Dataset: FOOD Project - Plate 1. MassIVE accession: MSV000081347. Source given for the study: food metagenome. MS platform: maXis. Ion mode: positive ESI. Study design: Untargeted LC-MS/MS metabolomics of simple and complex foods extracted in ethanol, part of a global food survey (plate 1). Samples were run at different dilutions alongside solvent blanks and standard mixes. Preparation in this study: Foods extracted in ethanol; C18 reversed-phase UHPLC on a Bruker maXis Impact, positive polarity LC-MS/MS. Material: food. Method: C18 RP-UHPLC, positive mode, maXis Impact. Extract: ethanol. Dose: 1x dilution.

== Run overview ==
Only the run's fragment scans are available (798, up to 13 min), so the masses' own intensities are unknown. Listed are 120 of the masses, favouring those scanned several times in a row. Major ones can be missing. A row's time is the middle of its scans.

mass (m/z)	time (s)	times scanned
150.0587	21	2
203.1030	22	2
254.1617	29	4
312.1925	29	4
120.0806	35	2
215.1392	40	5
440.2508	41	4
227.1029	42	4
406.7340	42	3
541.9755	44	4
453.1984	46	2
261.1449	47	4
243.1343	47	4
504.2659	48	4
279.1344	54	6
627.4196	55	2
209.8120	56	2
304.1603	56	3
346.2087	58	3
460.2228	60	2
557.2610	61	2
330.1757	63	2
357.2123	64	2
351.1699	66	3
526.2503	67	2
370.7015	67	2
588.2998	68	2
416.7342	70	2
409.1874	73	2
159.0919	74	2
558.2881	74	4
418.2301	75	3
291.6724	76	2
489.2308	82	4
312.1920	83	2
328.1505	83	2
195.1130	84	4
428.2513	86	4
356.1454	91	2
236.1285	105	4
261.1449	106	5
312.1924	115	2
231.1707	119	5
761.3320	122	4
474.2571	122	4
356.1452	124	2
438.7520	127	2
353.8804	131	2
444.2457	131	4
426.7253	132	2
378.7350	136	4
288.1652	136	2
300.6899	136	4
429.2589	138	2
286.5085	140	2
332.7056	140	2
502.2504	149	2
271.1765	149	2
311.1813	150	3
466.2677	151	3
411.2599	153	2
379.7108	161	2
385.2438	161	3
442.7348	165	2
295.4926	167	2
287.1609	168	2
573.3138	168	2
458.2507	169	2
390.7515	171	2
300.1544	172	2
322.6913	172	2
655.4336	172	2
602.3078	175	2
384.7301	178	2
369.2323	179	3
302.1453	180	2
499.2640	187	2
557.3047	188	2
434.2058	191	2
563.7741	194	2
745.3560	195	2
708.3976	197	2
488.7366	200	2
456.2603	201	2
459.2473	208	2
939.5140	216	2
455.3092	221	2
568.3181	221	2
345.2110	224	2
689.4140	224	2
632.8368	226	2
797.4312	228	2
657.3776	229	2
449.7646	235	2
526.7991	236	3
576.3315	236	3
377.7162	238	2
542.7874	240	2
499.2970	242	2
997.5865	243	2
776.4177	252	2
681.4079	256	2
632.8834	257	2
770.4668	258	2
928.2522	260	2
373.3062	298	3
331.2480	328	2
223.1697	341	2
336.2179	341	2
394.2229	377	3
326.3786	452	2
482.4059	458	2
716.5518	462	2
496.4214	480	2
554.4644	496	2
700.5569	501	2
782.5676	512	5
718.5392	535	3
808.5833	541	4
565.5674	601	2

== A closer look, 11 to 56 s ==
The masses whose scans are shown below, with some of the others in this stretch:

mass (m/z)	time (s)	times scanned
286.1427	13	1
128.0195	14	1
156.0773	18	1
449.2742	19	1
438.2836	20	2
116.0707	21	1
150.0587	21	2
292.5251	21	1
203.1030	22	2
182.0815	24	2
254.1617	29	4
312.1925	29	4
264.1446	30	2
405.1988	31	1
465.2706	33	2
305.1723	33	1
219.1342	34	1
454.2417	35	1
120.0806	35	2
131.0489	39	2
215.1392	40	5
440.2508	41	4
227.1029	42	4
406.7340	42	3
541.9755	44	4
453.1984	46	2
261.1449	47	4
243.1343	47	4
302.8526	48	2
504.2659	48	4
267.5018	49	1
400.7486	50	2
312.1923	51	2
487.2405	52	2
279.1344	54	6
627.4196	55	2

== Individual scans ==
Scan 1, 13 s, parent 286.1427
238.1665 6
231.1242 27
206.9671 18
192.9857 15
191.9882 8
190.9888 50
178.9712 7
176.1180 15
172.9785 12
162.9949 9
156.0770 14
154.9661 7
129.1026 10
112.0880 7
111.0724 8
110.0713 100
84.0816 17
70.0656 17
By mass alone: 129.1026 C6H13N2O+, 110.0713 C5H8N3+, 70.0656 C4H8N+. No formula scored well. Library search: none.

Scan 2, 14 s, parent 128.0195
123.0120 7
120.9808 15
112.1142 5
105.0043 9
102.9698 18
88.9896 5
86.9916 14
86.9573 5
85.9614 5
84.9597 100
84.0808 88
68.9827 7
Likely inorganic or metal-containing ion.

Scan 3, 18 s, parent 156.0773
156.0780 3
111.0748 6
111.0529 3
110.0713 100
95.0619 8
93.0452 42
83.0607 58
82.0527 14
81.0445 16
Level 2: histidine | C6H9N3O2 | [M+H]+ | NC(Cc1cnc[nH]1)C(=O)O.
Peak assignments:
  81.0445 C4H5N2+ (loss of C2H5NO2)
  83.0607 C4H7N2+ (loss of C2H3NO2)
  93.0452 C5H5N2+ (loss of CH5NO2)
  110.0713 C5H8N3+ histidine immonium
  156.0780 precursor

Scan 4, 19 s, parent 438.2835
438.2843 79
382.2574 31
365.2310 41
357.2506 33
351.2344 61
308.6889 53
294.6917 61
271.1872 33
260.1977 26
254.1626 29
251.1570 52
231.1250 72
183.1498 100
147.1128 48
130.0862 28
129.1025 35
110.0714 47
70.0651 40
By mass alone: 147.1128 C6H15N2O2+, 130.0862 C6H12NO2+, 129.1025 C6H13N2O+, 110.0714 C5H8N3+, 70.0651 C4H8N+. No formula scored well. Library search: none.

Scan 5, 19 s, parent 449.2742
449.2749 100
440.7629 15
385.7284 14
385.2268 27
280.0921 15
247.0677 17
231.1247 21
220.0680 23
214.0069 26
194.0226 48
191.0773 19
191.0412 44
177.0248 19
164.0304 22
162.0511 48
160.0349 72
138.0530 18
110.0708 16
By mass alone: 110.0708 C5H8N3+. No formula scored well. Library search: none.

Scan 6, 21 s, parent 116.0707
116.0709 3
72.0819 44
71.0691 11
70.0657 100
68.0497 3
Ion formula C5H10NO2+; adduct and structure open. Class: Carboxylic acids and derivatives. Possibly formed in the source.
Peak assignments:
  70.0657 C4H8N+ (loss of CH2O2)
  116.0709 precursor

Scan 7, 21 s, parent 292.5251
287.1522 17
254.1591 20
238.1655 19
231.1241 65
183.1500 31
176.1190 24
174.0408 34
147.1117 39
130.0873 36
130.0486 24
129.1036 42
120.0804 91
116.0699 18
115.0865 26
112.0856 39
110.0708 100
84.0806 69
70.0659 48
By mass alone: 84.0806 C5H10N+. No formula scored well. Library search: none.

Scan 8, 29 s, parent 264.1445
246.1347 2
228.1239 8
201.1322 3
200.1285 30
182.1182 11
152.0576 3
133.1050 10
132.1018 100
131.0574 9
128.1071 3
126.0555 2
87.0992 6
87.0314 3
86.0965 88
Ion C11H22NO6+, likely [M+H]+ of C11H21NO6; structure open. Class: Carboxylic acids and derivatives.
Candidates for C11H21NO6 [M+H]+, with the chance of each:
  CC(C)CC(NCC(=O)C(O)C(O)CO)C(=O)O (0.08)
  CC(C)CC(NC1OC(CO)C(O)C1O)C(=O)O (in silico) (0.03)
  CC(C)CC(NC(=O)CC(O)C(O)CO)C(=O)O (in silico) (0.03)
  none of these (0.86)
Peak assignments:
  86.0965 C5H12N+
  132.1018 C6H14NO2+
  182.1182 C10H16NO2+
  200.1285 C10H18NO3+ (loss of CH2O2 + H2O)
  228.1239 C11H18NO4+ (loss of 2 H2O)

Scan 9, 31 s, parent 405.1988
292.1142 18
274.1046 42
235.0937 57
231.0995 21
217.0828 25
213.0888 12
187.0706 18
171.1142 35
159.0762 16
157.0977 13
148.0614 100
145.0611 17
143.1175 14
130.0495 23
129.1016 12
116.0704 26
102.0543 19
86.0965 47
Ion C16H29N4O8+, likely [M+H]+ of C16H28N4O8; structure open.
Candidates for C16H28N4O8 [M+H]+, with the chance of each:
  CC(C)CC(N)C(=O)NCC(=O)NC(CO)C(=O)NC(CCC(=O)O)C(=O)O (0.13)
  none of these (0.87)
Peak assignments:
  86.0965 C5H12N+
  102.0543 C4H8NO2+
  116.0704 C5H10NO2+
  129.1016 C6H13N2O+
  130.0495 C5H8NO3+
  143.1175 C7H15N2O+
  145.0611 C5H9N2O3+
  148.0614 C5H10NO4+
  157.0977 C7H13N2O2+
  159.0762 C6H11N2O3+
  187.0706 C7H11N2O4+
  213.0888 C12H11N3O+•
  217.0828 C8H13N2O5+
  292.1142 C10H18N3O7+

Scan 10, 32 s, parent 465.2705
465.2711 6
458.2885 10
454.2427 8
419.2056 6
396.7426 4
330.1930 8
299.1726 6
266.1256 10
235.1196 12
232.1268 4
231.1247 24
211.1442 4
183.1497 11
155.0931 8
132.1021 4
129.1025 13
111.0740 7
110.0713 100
By mass alone: 155.0931 C6H11N4O+, 129.1025 C6H13N2O+, 110.0713 C5H8N3+. No formula scored well. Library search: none.

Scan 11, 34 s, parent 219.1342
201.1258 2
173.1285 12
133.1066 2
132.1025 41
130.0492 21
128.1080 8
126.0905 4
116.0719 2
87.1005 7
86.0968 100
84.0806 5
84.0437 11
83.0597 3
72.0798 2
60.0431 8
Ion C9H19N2O4+, likely [M+H]+ of C9H18N2O4; structure open. Class: Carboxylic acids and derivatives.
Peak assignments:
  84.0437 C4H6NO+
  84.0806 C5H10N+
  86.0968 C5H12N+
  128.1080 C7H14NO+ (loss of C2H5NO3)
  130.0492 C5H8NO3+ (loss of C4H11NO)
  132.1025 C6H14NO2+ (loss of C3H5NO2)
  173.1285 C8H17N2O2+ (loss of CH2O2)

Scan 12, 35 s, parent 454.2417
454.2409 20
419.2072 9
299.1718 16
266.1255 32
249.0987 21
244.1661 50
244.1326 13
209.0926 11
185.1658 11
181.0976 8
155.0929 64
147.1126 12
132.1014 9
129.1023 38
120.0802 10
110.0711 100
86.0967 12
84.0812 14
Ion C19H32N7O6+, likely [M+H]+ of C19H31N7O6; structure open. Class: Polypeptides.
Peak assignments:
  84.0812 C5H10N+
  86.0967 C5H12N+
  110.0711 C5H8N3+
  120.0802 C8H10N+
  129.1023 C6H13N2O+
  132.1014 C6H14NO2+
  147.1126 C6H15N2O2+
  155.0929 C6H11N4O+
  181.0976 C9H13N2O2+
  185.1658 C10H21N2O+
  209.0926 C10H13N2O3+
  244.1326 C15H18NO2+
  244.1661 C11H22N3O3+
  249.0987 C11H13N4O3+
  266.1255 C11H16N5O3+
  299.1718 C13H23N4O4+
  454.2409 precursor

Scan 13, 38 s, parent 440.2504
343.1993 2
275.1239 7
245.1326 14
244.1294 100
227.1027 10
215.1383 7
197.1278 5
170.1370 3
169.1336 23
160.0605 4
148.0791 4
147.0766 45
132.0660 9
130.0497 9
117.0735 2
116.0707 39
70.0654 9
Ion C20H34N5O6+, likely [M+H]+ of C20H33N5O6; structure open. Class: Polypeptides.
Candidates for C20H33N5O6 [M+H]+, with the chance of each:
  CC(C)C(NC(=O)C1CCCN1)C(=O)N1CCCC1C(=O)NC(CCC(N)=O)C(=O)O (in silico) (0.18)
  none of these (0.82)
Peak assignments:
  70.0654 C4H8N+
  116.0707 C5H10NO2+
  130.0497 C5H8NO3+
  132.0660 C5H10NO3+
  147.0766 C5H11N2O3+
  160.0605 C6H10NO4+
  169.1336 C9H17N2O+
  197.1278 C10H17N2O2+
  215.1383 C10H19N2O3+
  227.1027 C10H15N2O4+
  244.1294 C10H18N3O4+
  275.1239 C11H19N2O6+

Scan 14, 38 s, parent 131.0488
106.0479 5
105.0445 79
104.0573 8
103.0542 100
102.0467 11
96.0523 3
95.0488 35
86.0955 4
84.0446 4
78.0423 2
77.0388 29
Ion formula C9H7O+; adduct and structure open.
Peak assignments:
  77.0388 C6H5+ (loss of C3H2O)
  102.0467 C8H6+•
  103.0542 C8H7+ (loss of CO)

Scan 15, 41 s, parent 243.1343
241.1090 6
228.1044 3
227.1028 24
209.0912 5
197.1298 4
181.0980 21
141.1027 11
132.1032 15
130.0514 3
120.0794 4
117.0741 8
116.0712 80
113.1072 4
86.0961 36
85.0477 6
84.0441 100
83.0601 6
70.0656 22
Ion C11H19N2O4+, likely [M+H]+ of C11H18N2O4; structure open.
Peak assignments:
  70.0656 C4H8N+
  83.0601 C4H7N2+
  84.0441 C4H6NO+
  86.0961 C5H12N+
  113.1072 C6H13N2+
  116.0712 C5H10NO2+
  141.1027 C7H13N2O+
  181.0980 C9H13N2O2+ (loss of C2H6O2)
  227.1028 C10H15N2O4+ (loss of CH4)

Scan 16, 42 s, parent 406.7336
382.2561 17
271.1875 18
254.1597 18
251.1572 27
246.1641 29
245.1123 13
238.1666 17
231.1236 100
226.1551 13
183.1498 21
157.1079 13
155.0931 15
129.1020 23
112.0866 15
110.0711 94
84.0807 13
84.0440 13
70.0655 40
By mass alone: 157.1079 C6H13N4O+, 155.0931 C6H11N4O+, 129.1020 C6H13N2O+, 112.0866 C5H10N3+, 110.0711 C5H8N3+, 84.0807 C5H10N+, 84.0440 C4H6NO+, 70.0655 C4H8N+. No formula scored well. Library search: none.

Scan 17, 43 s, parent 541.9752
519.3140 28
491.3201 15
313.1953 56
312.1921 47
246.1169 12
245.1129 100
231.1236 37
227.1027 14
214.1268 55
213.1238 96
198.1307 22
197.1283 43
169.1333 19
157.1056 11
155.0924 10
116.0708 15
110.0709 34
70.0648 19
By mass alone: 155.0924 C6H11N4O+, 116.0708 C5H10NO2+, 110.0709 C5H8N3+, 70.0648 C4H8N+. No formula scored well. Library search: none.

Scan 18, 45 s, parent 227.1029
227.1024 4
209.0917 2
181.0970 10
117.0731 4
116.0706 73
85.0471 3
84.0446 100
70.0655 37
[M+H]+ of PyroGlu-Pro (C10H14N2O4); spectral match. O=C1CCC(C(=O)N2CCCC2C(=O)O)N1.
Peak assignments:
  70.0655 C4H8N+ pyrrolinium (proline/pyrrolidine immonium)
  84.0446 C4H6NO+
  116.0706 C5H10NO2+
  181.0970 C9H13N2O2+ (loss of CH2O2)
  209.0917 C10H13N2O3+ (loss of H2O)
  227.1024 precursor

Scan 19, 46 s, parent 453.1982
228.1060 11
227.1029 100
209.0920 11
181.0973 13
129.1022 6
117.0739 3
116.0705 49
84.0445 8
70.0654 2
Comes out with scan 18, and the two masses fit one molecule, C10H14N2O4, as [M+H]+ there and [2M+H]+ here. The ion is then C20H29N4O8+.
Peak assignments:
  84.0445 C4H6NO+
  116.0705 C5H10NO2+
  129.1022 C6H13N2O+
  181.0973 C9H13N2O2+
  209.0920 C10H13N2O3+
  227.1029 C10H15N2O4+

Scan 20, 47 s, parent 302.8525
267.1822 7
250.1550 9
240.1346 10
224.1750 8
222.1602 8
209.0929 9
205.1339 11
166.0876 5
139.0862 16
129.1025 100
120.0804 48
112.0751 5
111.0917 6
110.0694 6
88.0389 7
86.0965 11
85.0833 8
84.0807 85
By mass alone: 88.0389 C3H6NO2+, 86.0965 C5H12N+, 84.0807 C5H10N+. No formula scored well. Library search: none.

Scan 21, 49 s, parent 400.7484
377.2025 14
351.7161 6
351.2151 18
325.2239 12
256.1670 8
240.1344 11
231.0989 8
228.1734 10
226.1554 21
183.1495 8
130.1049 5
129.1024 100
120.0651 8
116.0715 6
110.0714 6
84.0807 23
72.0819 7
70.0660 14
By mass alone: 129.1024 C6H13N2O+, 120.0651 C4H10NO3+, 110.0714 C5H8N3+, 84.0807 C5H10N+. No formula scored well. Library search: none.

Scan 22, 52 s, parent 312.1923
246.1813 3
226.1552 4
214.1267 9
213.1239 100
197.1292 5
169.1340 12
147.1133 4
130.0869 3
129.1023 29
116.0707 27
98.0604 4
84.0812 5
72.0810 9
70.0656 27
Tentative: Val-pro-pro (C15H25N3O4, [M+H]+), CC(C)C(N)C(=O)N1CCCC1C(=O)N1CCCC1C(=O)O, or a close isomer. Belongs to Organic Polymers / Polypeptides.
Peak assignments:
  70.0656 C4H8N+
  72.0810 C4H10N+
  116.0707 C5H10NO2+
  169.1340 C9H17N2O+
  197.1292 C10H17N2O2+
  213.1239 C10H17N2O3+ (loss of C5H9NO)

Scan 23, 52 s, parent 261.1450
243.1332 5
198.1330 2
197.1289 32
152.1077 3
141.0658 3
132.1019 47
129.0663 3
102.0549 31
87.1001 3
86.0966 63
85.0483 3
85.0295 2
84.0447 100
Ion formula C11H21N2O5+; adduct and structure open. Class: Carboxylic acids and derivatives.
Peak assignments:
  84.0447 C4H6NO+
  86.0966 C5H12N+
  102.0549 C4H8NO2+
  132.1019 C6H14NO2+
  197.1289 C10H17N2O2+ (loss of CH2O2 + H2O)
  243.1332 C11H19N2O4+ (loss of H2O)

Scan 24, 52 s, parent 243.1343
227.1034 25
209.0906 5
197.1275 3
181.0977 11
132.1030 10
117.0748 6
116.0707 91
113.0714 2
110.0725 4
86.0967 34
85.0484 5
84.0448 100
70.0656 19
Ion formula C11H19N2O4+; adduct and structure open.
Peak assignments:
  70.0656 C4H8N+
  84.0448 C4H6NO+
  86.0967 C5H12N+
  116.0707 C5H10NO2+
  181.0977 C9H13N2O2+ (loss of C2H6O2)
  227.1034 C10H15N2O4+ (loss of CH4)

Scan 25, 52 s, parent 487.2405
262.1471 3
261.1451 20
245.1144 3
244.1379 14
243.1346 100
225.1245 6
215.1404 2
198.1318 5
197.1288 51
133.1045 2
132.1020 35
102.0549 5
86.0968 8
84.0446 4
Ion formula probably C21H35N4O9+.
Peak assignments:
  84.0446 C4H6NO+
  86.0968 C5H12N+
  102.0549 C4H8NO2+
  132.1020 C6H14NO2+
  197.1288 C10H17N2O2+
  243.1346 C11H19N2O4+
  261.1451 C11H21N2O5+

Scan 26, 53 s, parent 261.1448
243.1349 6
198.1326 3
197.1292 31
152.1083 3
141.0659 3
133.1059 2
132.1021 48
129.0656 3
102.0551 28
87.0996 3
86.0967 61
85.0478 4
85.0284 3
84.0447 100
Ion formula C11H21N2O5+; adduct and structure open. Class: Carboxylic acids and derivatives.
Peak assignments:
  84.0447 C4H6NO+
  86.0967 C5H12N+
  102.0551 C4H8NO2+
  132.1021 C6H14NO2+
  197.1292 C10H17N2O2+ (loss of CH2O2 + H2O)
  243.1349 C11H19N2O4+ (loss of H2O)

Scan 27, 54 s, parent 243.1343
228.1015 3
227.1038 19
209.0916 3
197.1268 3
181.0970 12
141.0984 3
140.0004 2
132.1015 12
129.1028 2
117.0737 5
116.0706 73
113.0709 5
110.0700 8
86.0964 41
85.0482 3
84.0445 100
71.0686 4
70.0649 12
Ion formula C11H19N2O4+; adduct and structure open. Class: Carboxylic acids and derivatives.
Peak assignments:
  70.0649 C4H8N+
  84.0445 C4H6NO+
  86.0964 C5H12N+
  113.0709 C5H9N2O+
  116.0706 C5H10NO2+
  132.1015 C6H14NO2+
  181.0970 C9H13N2O2+ (loss of C2H6O2)

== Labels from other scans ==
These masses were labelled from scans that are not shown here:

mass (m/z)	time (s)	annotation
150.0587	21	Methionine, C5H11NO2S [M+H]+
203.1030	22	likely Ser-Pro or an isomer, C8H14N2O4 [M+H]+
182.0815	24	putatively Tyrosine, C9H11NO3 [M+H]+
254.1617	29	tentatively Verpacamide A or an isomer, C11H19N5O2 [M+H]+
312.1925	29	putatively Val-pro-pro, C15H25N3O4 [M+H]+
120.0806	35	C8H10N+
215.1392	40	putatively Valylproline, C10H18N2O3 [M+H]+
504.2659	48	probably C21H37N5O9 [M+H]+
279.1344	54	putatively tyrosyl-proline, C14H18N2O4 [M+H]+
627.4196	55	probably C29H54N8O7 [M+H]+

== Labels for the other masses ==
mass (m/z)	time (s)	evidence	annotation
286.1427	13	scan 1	not assigned
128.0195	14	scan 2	probably an inorganic or metal-containing ion
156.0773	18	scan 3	putatively histidine, C6H9N3O2 [M+H]+
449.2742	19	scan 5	not assigned
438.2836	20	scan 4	not assigned
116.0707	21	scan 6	C5H10NO2+
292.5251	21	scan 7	not assigned
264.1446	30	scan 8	probably C11H21NO6 [M+H]+
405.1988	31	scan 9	probably C16H28N4O8 [M+H]+
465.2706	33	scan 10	not assigned
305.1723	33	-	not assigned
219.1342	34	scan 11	probably C9H18N2O4 [M+H]+
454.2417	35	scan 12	probably C19H31N7O6 [M+H]+
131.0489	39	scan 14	C9H7O+
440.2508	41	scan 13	probably C20H33N5O6 [M+H]+
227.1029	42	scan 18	putatively PyroGlu-Pro, C10H14N2O4 [M+H]+
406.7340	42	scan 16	not assigned
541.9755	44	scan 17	not assigned
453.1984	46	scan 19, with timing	probably [2M+H]+ of the molecule that gives 227.1029 (putatively PyroGlu-Pro)
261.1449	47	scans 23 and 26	C11H21N2O5+
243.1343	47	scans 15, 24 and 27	probably C11H18N2O4 [M+H]+
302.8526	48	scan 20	not assigned
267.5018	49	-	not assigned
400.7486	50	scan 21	not assigned
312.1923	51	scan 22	tentatively Val-pro-pro or an isomer, C15H25N3O4 [M+H]+
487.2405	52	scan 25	tentatively C21H35N4O9+

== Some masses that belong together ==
- At 42 s, 2 masses probably come from one molecule, putatively PyroGlu-Pro (C10H14N2O4): 227.1029 [M+H]+ and 453.1984 [2M+H]+.